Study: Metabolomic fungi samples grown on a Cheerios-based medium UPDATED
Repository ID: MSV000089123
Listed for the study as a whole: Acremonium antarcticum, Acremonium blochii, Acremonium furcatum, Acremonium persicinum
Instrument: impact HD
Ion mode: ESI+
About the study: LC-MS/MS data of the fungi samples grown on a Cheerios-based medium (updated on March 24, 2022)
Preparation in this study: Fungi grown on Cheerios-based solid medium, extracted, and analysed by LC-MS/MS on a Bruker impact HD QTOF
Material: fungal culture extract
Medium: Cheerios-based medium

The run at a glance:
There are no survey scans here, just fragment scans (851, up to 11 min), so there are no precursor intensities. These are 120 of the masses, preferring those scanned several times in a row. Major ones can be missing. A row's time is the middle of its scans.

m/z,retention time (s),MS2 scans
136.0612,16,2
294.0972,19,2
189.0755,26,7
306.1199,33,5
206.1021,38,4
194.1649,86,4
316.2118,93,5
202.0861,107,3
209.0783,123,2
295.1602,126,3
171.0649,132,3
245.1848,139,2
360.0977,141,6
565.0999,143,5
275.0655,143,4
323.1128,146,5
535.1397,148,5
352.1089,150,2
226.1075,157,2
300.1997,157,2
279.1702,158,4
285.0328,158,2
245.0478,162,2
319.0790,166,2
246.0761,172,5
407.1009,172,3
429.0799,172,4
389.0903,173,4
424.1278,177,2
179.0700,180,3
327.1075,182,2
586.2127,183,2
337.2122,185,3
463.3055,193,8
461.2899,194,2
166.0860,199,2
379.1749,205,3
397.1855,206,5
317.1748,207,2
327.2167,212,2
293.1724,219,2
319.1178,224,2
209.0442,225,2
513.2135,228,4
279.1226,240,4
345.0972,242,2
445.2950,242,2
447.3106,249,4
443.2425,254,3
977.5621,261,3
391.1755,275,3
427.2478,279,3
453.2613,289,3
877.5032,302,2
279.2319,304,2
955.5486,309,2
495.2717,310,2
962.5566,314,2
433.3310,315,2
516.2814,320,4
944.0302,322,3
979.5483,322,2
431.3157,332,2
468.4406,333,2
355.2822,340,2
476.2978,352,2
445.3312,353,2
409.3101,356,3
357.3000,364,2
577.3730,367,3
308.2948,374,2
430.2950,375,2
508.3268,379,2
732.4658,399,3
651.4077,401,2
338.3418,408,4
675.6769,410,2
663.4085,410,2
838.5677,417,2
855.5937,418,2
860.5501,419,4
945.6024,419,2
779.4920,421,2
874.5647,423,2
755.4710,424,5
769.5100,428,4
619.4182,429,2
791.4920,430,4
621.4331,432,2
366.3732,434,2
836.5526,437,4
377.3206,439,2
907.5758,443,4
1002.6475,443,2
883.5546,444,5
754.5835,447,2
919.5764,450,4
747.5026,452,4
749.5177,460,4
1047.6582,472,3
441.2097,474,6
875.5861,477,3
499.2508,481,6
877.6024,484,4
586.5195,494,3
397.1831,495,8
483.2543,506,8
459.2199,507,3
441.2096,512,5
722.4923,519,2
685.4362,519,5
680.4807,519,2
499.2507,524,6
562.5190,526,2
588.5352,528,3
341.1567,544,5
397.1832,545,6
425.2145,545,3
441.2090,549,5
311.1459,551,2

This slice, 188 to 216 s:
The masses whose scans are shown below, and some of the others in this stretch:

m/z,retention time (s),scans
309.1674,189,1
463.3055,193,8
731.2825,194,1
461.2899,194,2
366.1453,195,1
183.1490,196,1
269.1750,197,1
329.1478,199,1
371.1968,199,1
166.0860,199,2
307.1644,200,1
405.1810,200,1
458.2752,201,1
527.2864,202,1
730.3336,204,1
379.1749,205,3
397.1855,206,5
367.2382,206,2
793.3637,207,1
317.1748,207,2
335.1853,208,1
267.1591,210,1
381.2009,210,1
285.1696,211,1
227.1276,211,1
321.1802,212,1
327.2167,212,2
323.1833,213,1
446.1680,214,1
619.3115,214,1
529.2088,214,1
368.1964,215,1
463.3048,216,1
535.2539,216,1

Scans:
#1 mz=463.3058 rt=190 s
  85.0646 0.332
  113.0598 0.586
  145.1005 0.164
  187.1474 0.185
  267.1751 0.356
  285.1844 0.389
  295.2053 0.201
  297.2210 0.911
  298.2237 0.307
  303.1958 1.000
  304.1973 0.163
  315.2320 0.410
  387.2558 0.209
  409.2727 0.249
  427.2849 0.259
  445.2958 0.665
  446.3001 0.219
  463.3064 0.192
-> C27H43O6+; most likely C27H42O6 as [M+H]+. No structure assigned. (p = 0.74).
Assigned peaks:
- 85.0646: C5H9O+
- 113.0598: C6H9O2+
- 145.1005: C11H13+
- 187.1474: C14H19+
- 285.1844: C19H25O2+
- 297.2210: C21H29O+
- 303.1958: C19H27O3+
- 315.2320: C21H31O2+
- 409.2727: C27H37O3+ (3 H2O lost)
- 427.2849: C27H39O4+ (2 H2O lost)
- 445.2958: C27H41O5+ (H2O lost)
- 463.3064: precursor

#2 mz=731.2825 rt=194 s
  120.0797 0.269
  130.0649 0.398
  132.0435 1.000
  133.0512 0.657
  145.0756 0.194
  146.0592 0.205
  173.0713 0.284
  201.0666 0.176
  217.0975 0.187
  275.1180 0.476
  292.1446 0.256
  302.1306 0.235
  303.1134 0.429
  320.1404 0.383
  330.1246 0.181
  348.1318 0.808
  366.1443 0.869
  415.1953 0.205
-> The ion at 366.1443 would be the monomer if this is a proton-bound dimer. By mass alone: 145.0756 C9H9N2+, 130.0649 C9H8N+, 120.0797 C8H10N+.

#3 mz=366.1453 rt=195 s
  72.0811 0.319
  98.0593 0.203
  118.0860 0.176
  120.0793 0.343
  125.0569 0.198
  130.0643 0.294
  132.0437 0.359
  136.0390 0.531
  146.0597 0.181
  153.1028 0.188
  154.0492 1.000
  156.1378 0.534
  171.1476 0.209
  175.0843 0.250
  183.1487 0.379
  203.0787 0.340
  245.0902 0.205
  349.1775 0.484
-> C20H20N3O4+; most likely C20H19N3O4 as [M+H]+. No structure assigned. This scan alone may not settle the call. (p = 0.85).
Assigned peaks:
- 72.0811: C4H10N+
- 98.0593: C5H8NO+
- 118.0860: C5H12NO2+
- 130.0643: C9H8N+
- 132.0437: C8H6NO+
- 136.0390: C7H6NO2+
- 146.0597: C9H8NO+
- 153.1028: C8H13N2O+
- 154.0492: C7H8NO3+
- 245.0902: C13H13N2O3+
Ranked candidates for C20H19N3O4 [M+H]+:
- Raistrickindole A, O=C1C(Cc2ccccc2)N=C(O)C2CC3(O)c4ccccc4NC3ON12, p=0.28
- 2R, 3R-dioxeto-Cyclo-(L-Trp-Phe), O=C1NC(CC23OOC2Nc2ccccc23)C(=O)NC1Cc1ccccc1, p=0.07
- other, p=0.65

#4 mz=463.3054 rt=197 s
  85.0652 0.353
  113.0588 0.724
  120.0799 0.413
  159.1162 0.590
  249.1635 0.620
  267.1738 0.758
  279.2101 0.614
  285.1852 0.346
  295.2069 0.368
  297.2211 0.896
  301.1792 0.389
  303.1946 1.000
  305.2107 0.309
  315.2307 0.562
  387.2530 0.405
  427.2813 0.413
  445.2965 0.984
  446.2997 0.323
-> By mass alone: 159.1162 C12H15+, 120.0799 C8H10N+, 85.0652 C5H9O+. Candidate ion formulas, none certain: C28H39N4O2+, score 0.12.

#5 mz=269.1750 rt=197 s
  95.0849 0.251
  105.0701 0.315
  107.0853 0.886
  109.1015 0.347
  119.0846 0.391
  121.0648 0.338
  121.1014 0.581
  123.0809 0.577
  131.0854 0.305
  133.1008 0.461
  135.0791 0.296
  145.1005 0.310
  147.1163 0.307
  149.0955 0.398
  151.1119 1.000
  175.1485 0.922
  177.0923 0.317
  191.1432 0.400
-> C15H25O4+; most likely C15H24O4 as [M+H]+. No structure assigned. (p = 0.91).
Assigned peaks:
- 95.0849: C7H11+
- 105.0701: C8H9+
- 107.0853: C8H11+
- 109.1015: C8H13+
- 119.0846: C9H11+
- 121.0648: C8H9O+
- 121.1014: C9H13+
- 131.0854: C10H11+
- 133.1008: C10H13+
- 135.0791: C9H11O+
- 145.1005: C11H13+
- 147.1163: C11H15+
- 149.0955: C10H13O+
- 151.1119: C10H15O+
- 175.1485: C13H19+ (C2H6O4 lost)
- 191.1432: C13H19O+ (C2H6O3 lost)

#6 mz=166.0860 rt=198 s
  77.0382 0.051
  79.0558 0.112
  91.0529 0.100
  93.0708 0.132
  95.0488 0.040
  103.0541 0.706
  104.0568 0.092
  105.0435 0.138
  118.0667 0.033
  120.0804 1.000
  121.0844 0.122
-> Best ion formula, uncertain: C9H12NO2+. This scan alone may not settle the call. (p = 0.75).
Assigned peaks:
- 77.0382: C6H5+ (C3H7NO2 lost)
- 103.0541: C8H7+ (CH5NO2 lost)
- 120.0804: C8H10N+ (CH2O2 lost)

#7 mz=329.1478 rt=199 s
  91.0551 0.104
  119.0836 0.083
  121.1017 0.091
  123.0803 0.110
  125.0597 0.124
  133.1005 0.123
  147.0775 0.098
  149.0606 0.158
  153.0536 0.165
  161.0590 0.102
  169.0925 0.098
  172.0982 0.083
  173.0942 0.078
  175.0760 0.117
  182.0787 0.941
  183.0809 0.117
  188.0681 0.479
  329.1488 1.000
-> By mass alone: 133.1005 C10H13+, 125.0597 C7H9O2+, 121.1017 C9H13+.

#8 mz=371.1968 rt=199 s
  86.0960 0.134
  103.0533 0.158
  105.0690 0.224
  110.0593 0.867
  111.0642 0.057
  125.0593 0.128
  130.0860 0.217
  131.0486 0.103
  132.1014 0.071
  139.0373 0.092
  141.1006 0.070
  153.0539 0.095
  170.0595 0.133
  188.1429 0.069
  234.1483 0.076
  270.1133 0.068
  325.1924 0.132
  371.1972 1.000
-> Best ion formula, uncertain: C21H27N2O4+. (p = 0.89).
Assigned peaks:
- 86.0960: C5H12N+
- 103.0533: C8H7+
- 105.0690: C8H9+
- 110.0593: C6H8NO+
- 125.0593: C7H9O2+
- 130.0860: C6H12NO2+
- 131.0486: C9H7O+
- 132.1014: C6H14NO2+
- 153.0539: C8H9O3+
- 170.0595: C11H8NO+
- 188.1429: C13H18N+
- 234.1483: C14H20NO2+
- 371.1972: precursor

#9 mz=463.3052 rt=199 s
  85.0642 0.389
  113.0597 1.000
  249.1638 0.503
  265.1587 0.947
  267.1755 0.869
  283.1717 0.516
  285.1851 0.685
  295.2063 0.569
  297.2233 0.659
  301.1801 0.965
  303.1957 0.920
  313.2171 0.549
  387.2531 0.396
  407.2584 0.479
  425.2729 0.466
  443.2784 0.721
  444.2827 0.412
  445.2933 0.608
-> C27H43O6+; most likely C27H42O6 as [M+H]+. No structure assigned.

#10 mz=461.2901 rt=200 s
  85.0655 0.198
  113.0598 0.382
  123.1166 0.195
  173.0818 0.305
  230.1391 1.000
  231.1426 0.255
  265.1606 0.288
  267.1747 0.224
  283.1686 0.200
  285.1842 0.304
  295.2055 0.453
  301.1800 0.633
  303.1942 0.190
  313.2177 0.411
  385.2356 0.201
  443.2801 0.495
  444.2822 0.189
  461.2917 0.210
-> Best ion formula, uncertain: C27H41O6+. This scan alone may not settle the call. (p = 0.89).
Assigned peaks:
- 85.0655: C5H9O+
- 113.0598: C6H9O2+
- 123.1166: C9H15+
- 267.1747: C19H23O+
- 283.1686: C19H23O2+
- 285.1842: C19H25O2+
- 295.2055: C21H27O+
- 301.1800: C19H25O3+
- 303.1942: C19H27O3+
- 385.2356: C24H33O4+ (C3H8O2 lost)
- 443.2801: C27H39O5+ (H2O lost)
- 461.2917: precursor

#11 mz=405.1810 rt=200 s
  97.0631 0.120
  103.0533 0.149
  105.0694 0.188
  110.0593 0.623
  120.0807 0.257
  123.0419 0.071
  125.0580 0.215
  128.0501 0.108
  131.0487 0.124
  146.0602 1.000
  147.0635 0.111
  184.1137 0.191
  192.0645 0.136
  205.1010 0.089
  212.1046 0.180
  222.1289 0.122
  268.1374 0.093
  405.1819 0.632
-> C24H25N2O4+; most likely C24H24N2O4 as [M+H]+. No structure assigned. (p = 0.74).
Assigned peaks:
- 103.0533: C8H7+
- 105.0694: C8H9+
- 110.0593: C6H8NO+
- 120.0807: C8H10N+
- 128.0501: C9H6N+
- 131.0487: C9H7O+
- 146.0602: C9H8NO+
- 192.0645: C10H10NO3+
- 205.1010: C16H13+
- 212.1046: C11H16O4+•
- 405.1819: precursor
Ranked candidates for C24H21NO4 [M+NH4]+:
- Fmoc-phenylalanine, O=C(NC(Cc1ccccc1)C(=O)O)OCC1c2ccccc2-c2ccccc21, p=0.15
- O=C(O)Cc1ccccc1CNC(=O)OCC1c2ccccc2-c2ccccc21, p=0.06
- other, p=0.79

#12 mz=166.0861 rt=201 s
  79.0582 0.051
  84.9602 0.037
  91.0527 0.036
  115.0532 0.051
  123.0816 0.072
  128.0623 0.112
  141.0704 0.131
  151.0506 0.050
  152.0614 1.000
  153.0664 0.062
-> Best ion formula, uncertain: C9H12NO2+.

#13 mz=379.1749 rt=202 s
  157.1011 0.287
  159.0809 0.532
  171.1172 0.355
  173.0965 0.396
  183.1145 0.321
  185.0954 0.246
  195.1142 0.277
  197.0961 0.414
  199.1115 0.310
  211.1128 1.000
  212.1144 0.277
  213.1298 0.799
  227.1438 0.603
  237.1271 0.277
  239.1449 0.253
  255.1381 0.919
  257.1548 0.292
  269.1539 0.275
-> C20H27O7+; most likely C20H26O7 as [M+H]+. No structure assigned. (p = 0.88).
Assigned peaks:
- 157.1011: C12H13+
- 159.0809: C11H11O+
- 171.1172: C13H15+
- 173.0965: C12H13O+
- 185.0954: C13H13O+
- 197.0961: C14H13O+
- 199.1115: C14H15O+
- 237.1271: C17H17O+
- 255.1381: C17H19O2+
- 269.1539: C18H21O2+

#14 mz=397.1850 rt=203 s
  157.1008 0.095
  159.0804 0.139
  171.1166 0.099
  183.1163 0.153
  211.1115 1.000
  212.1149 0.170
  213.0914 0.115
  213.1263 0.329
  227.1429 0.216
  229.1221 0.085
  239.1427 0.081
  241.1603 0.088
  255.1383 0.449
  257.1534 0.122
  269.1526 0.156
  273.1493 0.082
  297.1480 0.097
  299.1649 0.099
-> C20H29O8+; most likely C20H28O8 as [M+H]+. No structure assigned. (p = 0.99).
Assigned peaks:
- 157.1008: C12H13+
- 159.0804: C11H11O+
- 171.1166: C13H15+
- 183.1163: C14H15+
- 211.1115: C15H15O+
- 213.0914: C14H13O2+
- 213.1263: C15H17O+
- 227.1429: C16H19O+
- 229.1221: C15H17O2+
- 239.1427: C17H19O+
- 255.1383: C17H19O2+
- 257.1534: C17H21O2+
- 269.1526: C18H21O2+
- 273.1493: C17H21O3+
- 297.1480: C19H21O3+
- 299.1649: C19H23O3+

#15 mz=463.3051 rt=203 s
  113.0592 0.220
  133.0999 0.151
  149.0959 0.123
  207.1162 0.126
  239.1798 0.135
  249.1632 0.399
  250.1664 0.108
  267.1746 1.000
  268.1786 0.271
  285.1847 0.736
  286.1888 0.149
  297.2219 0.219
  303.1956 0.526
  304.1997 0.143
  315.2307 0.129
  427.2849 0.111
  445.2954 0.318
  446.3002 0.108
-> C27H43O6+; most likely C27H42O6 as [M+H]+. No structure assigned. (p = 0.88). Likely class: Steroids and steroid derivatives.
Assigned peaks:
- 113.0592: C6H9O2+
- 133.0999: C10H13+
- 149.0959: C10H13O+
- 207.1162: C16H15+
- 239.1798: C18H23+
- 249.1632: C19H21+
- 285.1847: C19H25O2+
- 297.2219: C21H29O+
- 303.1956: C19H27O3+
- 315.2307: C21H31O2+
- 427.2849: C27H39O4+ (2 H2O lost)
- 445.2954: C27H41O5+ (H2O lost)

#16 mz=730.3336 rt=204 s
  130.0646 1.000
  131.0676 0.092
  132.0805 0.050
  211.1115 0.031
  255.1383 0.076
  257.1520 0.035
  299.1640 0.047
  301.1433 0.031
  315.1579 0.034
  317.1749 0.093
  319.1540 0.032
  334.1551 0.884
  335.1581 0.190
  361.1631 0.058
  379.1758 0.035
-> By mass alone: 132.0805 C9H10N+, 130.0646 C9H8N+.

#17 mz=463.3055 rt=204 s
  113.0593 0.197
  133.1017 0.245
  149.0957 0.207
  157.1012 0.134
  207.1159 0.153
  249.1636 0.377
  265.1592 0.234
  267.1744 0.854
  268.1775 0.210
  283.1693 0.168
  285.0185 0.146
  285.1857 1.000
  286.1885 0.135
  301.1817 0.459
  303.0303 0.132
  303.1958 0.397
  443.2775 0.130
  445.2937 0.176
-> C27H43O6+; most likely C27H42O6 as [M+H]+. No structure assigned. (p = 0.86). Likely class: Steroids and steroid derivatives.
Assigned peaks:
- 113.0593: C6H9O2+
- 133.1017: C10H13+
- 149.0957: C10H13O+
- 157.1012: C12H13+
- 207.1159: C16H15+
- 249.1636: C19H21+
- 285.1857: C19H25O2+
- 303.1958: C19H27O3+
- 445.2937: C27H41O5+ (H2O lost)

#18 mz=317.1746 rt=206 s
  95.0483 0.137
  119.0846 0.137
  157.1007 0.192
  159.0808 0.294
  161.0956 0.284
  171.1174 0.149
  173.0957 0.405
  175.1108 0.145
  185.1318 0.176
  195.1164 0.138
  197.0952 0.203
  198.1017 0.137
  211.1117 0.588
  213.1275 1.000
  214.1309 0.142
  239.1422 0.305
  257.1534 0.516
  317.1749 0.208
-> Composition C19H25O4+; not identified further. (p = 0.99).
Assigned peaks:
- 95.0483: C6H7O+
- 119.0846: C9H11+
- 157.1007: C12H13+
- 159.0808: C11H11O+
- 161.0956: C11H13O+
- 171.1174: C13H15+
- 173.0957: C12H13O+
- 175.1108: C12H15O+
- 185.1318: C14H17+
- 195.1164: C15H15+
- 197.0952: C14H13O+
- 211.1117: C15H15O+
- 213.1275: C15H17O+
- 239.1422: C17H19O+ (C2H6O3 lost)
- 257.1534: C17H21O2+ (C2H4O2 lost)
- 317.1749: precursor

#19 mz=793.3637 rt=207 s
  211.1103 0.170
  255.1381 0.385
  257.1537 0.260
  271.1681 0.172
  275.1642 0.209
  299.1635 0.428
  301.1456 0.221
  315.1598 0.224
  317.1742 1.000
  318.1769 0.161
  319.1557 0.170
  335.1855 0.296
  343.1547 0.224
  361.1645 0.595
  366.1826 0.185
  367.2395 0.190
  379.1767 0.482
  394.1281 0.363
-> Best ion formula, uncertain: C40H57O16+. (p = 0.81).
Assigned peaks:
- 211.1103: C15H15O+
- 255.1381: C17H19O2+
- 257.1537: C17H21O2+
- 271.1681: C18H23O2+
- 275.1642: C17H23O3+
- 299.1635: C19H23O3+
- 315.1598: C19H23O4+
- 317.1742: C19H25O4+
- 335.1855: C19H27O5+
- 343.1547: C20H23O5+
- 361.1645: C20H25O6+
- 366.1826: C23H26O4+•
- 367.2395: C28H31+

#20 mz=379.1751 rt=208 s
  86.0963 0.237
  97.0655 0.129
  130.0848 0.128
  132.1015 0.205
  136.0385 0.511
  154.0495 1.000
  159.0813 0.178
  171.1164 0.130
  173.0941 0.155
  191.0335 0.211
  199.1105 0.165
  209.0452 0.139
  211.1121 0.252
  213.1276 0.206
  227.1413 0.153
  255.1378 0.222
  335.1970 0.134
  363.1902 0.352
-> Neutral losses: C6H12O6 to 199.1105. By mass alone: 171.1164 C13H15+, 86.0963 C5H12N+.

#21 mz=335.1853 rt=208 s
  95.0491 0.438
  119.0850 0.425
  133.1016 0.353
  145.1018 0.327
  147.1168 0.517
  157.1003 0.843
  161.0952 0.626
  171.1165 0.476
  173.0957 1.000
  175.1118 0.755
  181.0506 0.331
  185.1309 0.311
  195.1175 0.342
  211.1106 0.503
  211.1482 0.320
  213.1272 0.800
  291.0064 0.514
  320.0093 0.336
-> C19H27O5+; most likely C19H26O5 as [M+H]+. No structure assigned. (p = 0.79).
Assigned peaks:
- 95.0491: C6H7O+
- 119.0850: C9H11+
- 133.1016: C10H13+
- 147.1168: C11H15+
- 157.1003: C12H13+
- 161.0952: C11H13O+
- 171.1165: C13H15+
- 173.0957: C12H13O+
- 175.1118: C12H15O+
- 211.1482: C16H19+
- 213.1272: C15H17O+

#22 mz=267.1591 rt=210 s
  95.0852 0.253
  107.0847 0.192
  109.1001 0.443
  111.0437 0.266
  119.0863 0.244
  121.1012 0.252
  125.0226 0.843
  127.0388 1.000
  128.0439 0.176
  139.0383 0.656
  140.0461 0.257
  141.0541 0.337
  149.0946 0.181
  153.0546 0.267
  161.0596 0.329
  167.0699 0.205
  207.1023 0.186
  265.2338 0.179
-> Neutral losses: C6H10O4 to 121.1012. Candidate ion formulas, none certain: C15H23O4+, score 0.66. If C15H23O4+: fragments: 167.0699 C9H11O3+, 153.0546 C8H9O3+, 141.0541 C7H9O3+, 139.0383 C7H7O3+, 127.0388 C6H7O3+, 125.0226 C6H5O3+, 121.1012 C9H13+, 111.0437 C6H7O2+, 109.1001 C8H13+, 107.0847 C8H11+, 95.0852 C7H11+. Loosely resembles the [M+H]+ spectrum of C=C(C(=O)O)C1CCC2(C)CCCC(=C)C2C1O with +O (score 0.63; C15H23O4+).

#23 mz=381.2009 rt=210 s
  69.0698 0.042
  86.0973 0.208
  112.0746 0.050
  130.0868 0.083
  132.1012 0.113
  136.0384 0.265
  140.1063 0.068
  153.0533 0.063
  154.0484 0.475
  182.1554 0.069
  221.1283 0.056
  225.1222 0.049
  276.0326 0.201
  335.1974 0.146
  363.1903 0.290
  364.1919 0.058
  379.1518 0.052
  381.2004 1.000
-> Neutral losses: H2O to 363.1903. By mass alone: 130.0868 C6H12NO2+, 69.0698 C5H9+.

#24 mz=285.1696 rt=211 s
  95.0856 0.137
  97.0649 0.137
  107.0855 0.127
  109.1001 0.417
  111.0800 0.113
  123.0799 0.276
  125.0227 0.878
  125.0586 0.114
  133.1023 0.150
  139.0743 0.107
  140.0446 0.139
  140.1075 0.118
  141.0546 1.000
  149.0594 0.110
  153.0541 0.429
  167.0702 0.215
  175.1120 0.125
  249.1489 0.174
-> C15H25O5+; most likely C15H24O5 as [M+H]+. No structure assigned. (p = 0.99).
Assigned peaks:
- 95.0856: C7H11+
- 97.0649: C6H9O+
- 107.0855: C8H11+
- 109.1001: C8H13+
- 111.0800: C7H11O+
- 125.0227: C6H5O3+
- 125.0586: C7H9O2+
- 139.0743: C8H11O2+
- 141.0546: C7H9O3+
- 149.0594: C9H9O2+
- 153.0541: C8H9O3+
- 167.0702: C9H11O3+
- 175.1120: C12H15O+
- 249.1489: C15H21O3+ (2 H2O lost)
Ranked candidates for C15H24O5 [M+H]+:
- 6-(2,9-dihydroxynonyl)-4-hydroxy-3-methyl-2H-pyran-2-one, Cc1c(O)cc(CC(O)CCCCCCCO)oc1=O, p=0.13
- CCCCCC(O)CC(O)Cc1cc(O)c(C)c(=O)o1 (in silico), p=0.05
- other, p=0.82

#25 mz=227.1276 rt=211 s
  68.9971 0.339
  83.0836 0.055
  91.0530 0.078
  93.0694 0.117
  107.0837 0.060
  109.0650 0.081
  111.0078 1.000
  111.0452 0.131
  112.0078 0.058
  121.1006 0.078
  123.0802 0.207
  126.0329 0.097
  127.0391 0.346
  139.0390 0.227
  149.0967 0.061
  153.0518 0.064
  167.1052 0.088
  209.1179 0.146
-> Composition C12H19O4+; not identified further. (p = 0.99).
Assigned peaks:
- 68.9971: C3HO2+
- 93.0694: C7H9+
- 109.0650: C7H9O+
- 111.0078: C5H3O3+
- 121.1006: C9H13+
- 127.0391: C6H7O3+
- 139.0390: C7H7O3+ (C5H12O lost)

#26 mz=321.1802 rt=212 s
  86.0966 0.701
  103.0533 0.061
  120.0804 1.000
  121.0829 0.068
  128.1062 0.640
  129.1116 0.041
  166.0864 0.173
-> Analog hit: Valylphenylalanine | CC(C)C(N)C(=O)NC(Cc1ccccc1)C(=O)O | [M+H]+ | delta +56.0262 | +C3H4O. Likely C17H24N2O4, observed as [M+H]+. Treat the relationship as a lead only.
Assigned peaks:
- 103.0533: C8H7+
- 120.0804: C8H10N+
- 128.1062: C7H14NO+
- 166.0864: C9H12NO2+

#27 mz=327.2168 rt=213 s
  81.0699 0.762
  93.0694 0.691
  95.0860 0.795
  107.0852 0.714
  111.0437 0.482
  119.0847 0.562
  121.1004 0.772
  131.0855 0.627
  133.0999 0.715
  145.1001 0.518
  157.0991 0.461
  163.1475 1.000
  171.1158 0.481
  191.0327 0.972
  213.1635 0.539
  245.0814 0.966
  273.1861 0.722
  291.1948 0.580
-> C18H31O5+; most likely C18H30O5 as [M+H]+. No structure assigned. (p = 0.88).
Assigned peaks:
- 81.0699: C6H9+
- 93.0694: C7H9+
- 95.0860: C7H11+
- 107.0852: C8H11+
- 111.0437: C6H7O2+
- 119.0847: C9H11+
- 121.1004: C9H13+
- 131.0855: C10H11+
- 133.0999: C10H13+
- 145.1001: C11H13+
- 163.1475: C12H19+
- 171.1158: C13H15+
- 213.1635: C16H21+
- 291.1948: C18H27O3+ (2 H2O lost)
Ranked candidates for C18H30O5 [M+H]+:
- CC1C(O)C=C2CCCCC2C1CCC(O)CC(O)CC(=O)O, p=0.11
- 3,5-dihydroxy-12-(6-methyloxan-2-yl)dodeca-6,9-dienoic acid, CC1CCCC(CCC=CCC=CC(O)CC(O)CC(=O)O)O1, p=0.05
- other, p=0.84

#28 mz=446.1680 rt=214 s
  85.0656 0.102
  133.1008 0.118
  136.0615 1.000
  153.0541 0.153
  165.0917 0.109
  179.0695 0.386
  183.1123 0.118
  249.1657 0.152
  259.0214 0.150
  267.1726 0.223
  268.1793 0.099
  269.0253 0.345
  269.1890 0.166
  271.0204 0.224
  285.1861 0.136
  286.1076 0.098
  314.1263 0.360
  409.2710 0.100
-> Neutral losses: C5H8O4 to 314.1263. By mass alone: 133.1008 C10H13+.

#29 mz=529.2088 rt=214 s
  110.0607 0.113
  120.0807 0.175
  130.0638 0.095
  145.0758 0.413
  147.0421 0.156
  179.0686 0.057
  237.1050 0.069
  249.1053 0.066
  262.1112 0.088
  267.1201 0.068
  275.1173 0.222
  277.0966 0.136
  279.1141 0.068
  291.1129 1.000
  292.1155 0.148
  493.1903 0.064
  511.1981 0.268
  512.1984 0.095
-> C29H29N4O6+; most likely C29H28N4O6 as [M+H]+. No structure assigned. (p = 0.93). Likely class: Carboxylic acids and derivatives.
Assigned peaks:
- 110.0607: C6H8NO+
- 120.0807: C8H10N+
- 130.0638: C9H8N+
- 145.0758: C9H9N2+
- 147.0421: C7H5N3O+•
- 275.1173: C18H15N2O+
- 277.0966: C17H13N2O2+
- 291.1129: C18H15N2O2+
- 511.1981: C29H27N4O5+ (H2O lost)

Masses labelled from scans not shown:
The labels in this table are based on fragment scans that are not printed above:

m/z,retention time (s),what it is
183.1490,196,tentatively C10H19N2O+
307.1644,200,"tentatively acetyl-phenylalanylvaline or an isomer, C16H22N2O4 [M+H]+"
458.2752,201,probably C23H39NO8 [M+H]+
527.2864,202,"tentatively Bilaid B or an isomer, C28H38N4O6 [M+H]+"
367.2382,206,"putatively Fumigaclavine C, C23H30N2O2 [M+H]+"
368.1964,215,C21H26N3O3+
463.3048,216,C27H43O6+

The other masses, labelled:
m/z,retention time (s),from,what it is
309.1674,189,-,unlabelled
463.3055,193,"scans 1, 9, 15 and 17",probably C27H42O6 [M+H]+
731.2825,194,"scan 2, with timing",probably [2M+H]+ of the molecule that gives 366.1453 (C20H19N3O4)
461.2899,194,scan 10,tentatively C27H41O6+
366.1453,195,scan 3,probably C20H19N3O4 [M+H]+
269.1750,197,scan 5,probably C15H24O4 [M+H]+
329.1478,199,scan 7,unlabelled
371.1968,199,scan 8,tentatively C21H27N2O4+
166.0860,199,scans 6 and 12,tentatively C9H12NO2+
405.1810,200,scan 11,probably C24H24N2O4 [M+H]+
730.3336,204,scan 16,unlabelled
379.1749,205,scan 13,probably C20H26O7 [M+H]+
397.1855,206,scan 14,probably C20H28O8 [M+H]+
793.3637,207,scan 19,tentatively C40H57O16+
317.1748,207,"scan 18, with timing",probably [M+H-H2O]+ of the molecule that gives 335.1853 (C19H26O5)
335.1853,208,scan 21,probably C19H26O5 [M+H]+
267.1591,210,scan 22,unlabelled
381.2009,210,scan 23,unlabelled
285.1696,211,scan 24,probably C15H24O5 [M+H]+
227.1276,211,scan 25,C12H19O4+
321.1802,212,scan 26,probably C17H24N2O4 [M+H]+
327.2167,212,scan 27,probably C18H30O5 [M+H]+
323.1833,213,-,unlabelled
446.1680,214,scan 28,unlabelled
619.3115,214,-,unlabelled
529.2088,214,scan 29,probably C29H28N4O6 [M+H]+
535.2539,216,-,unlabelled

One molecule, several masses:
- At 195 s, 2 masses probably come from one molecule, C20H19N3O4: 366.1453 [M+H]+ and 731.2825 [2M+H]+.
- At 208 s, 2 masses probably come from one molecule, C19H26O5: 335.1853 [M+H]+ and 317.1748 [M+H-H2O]+.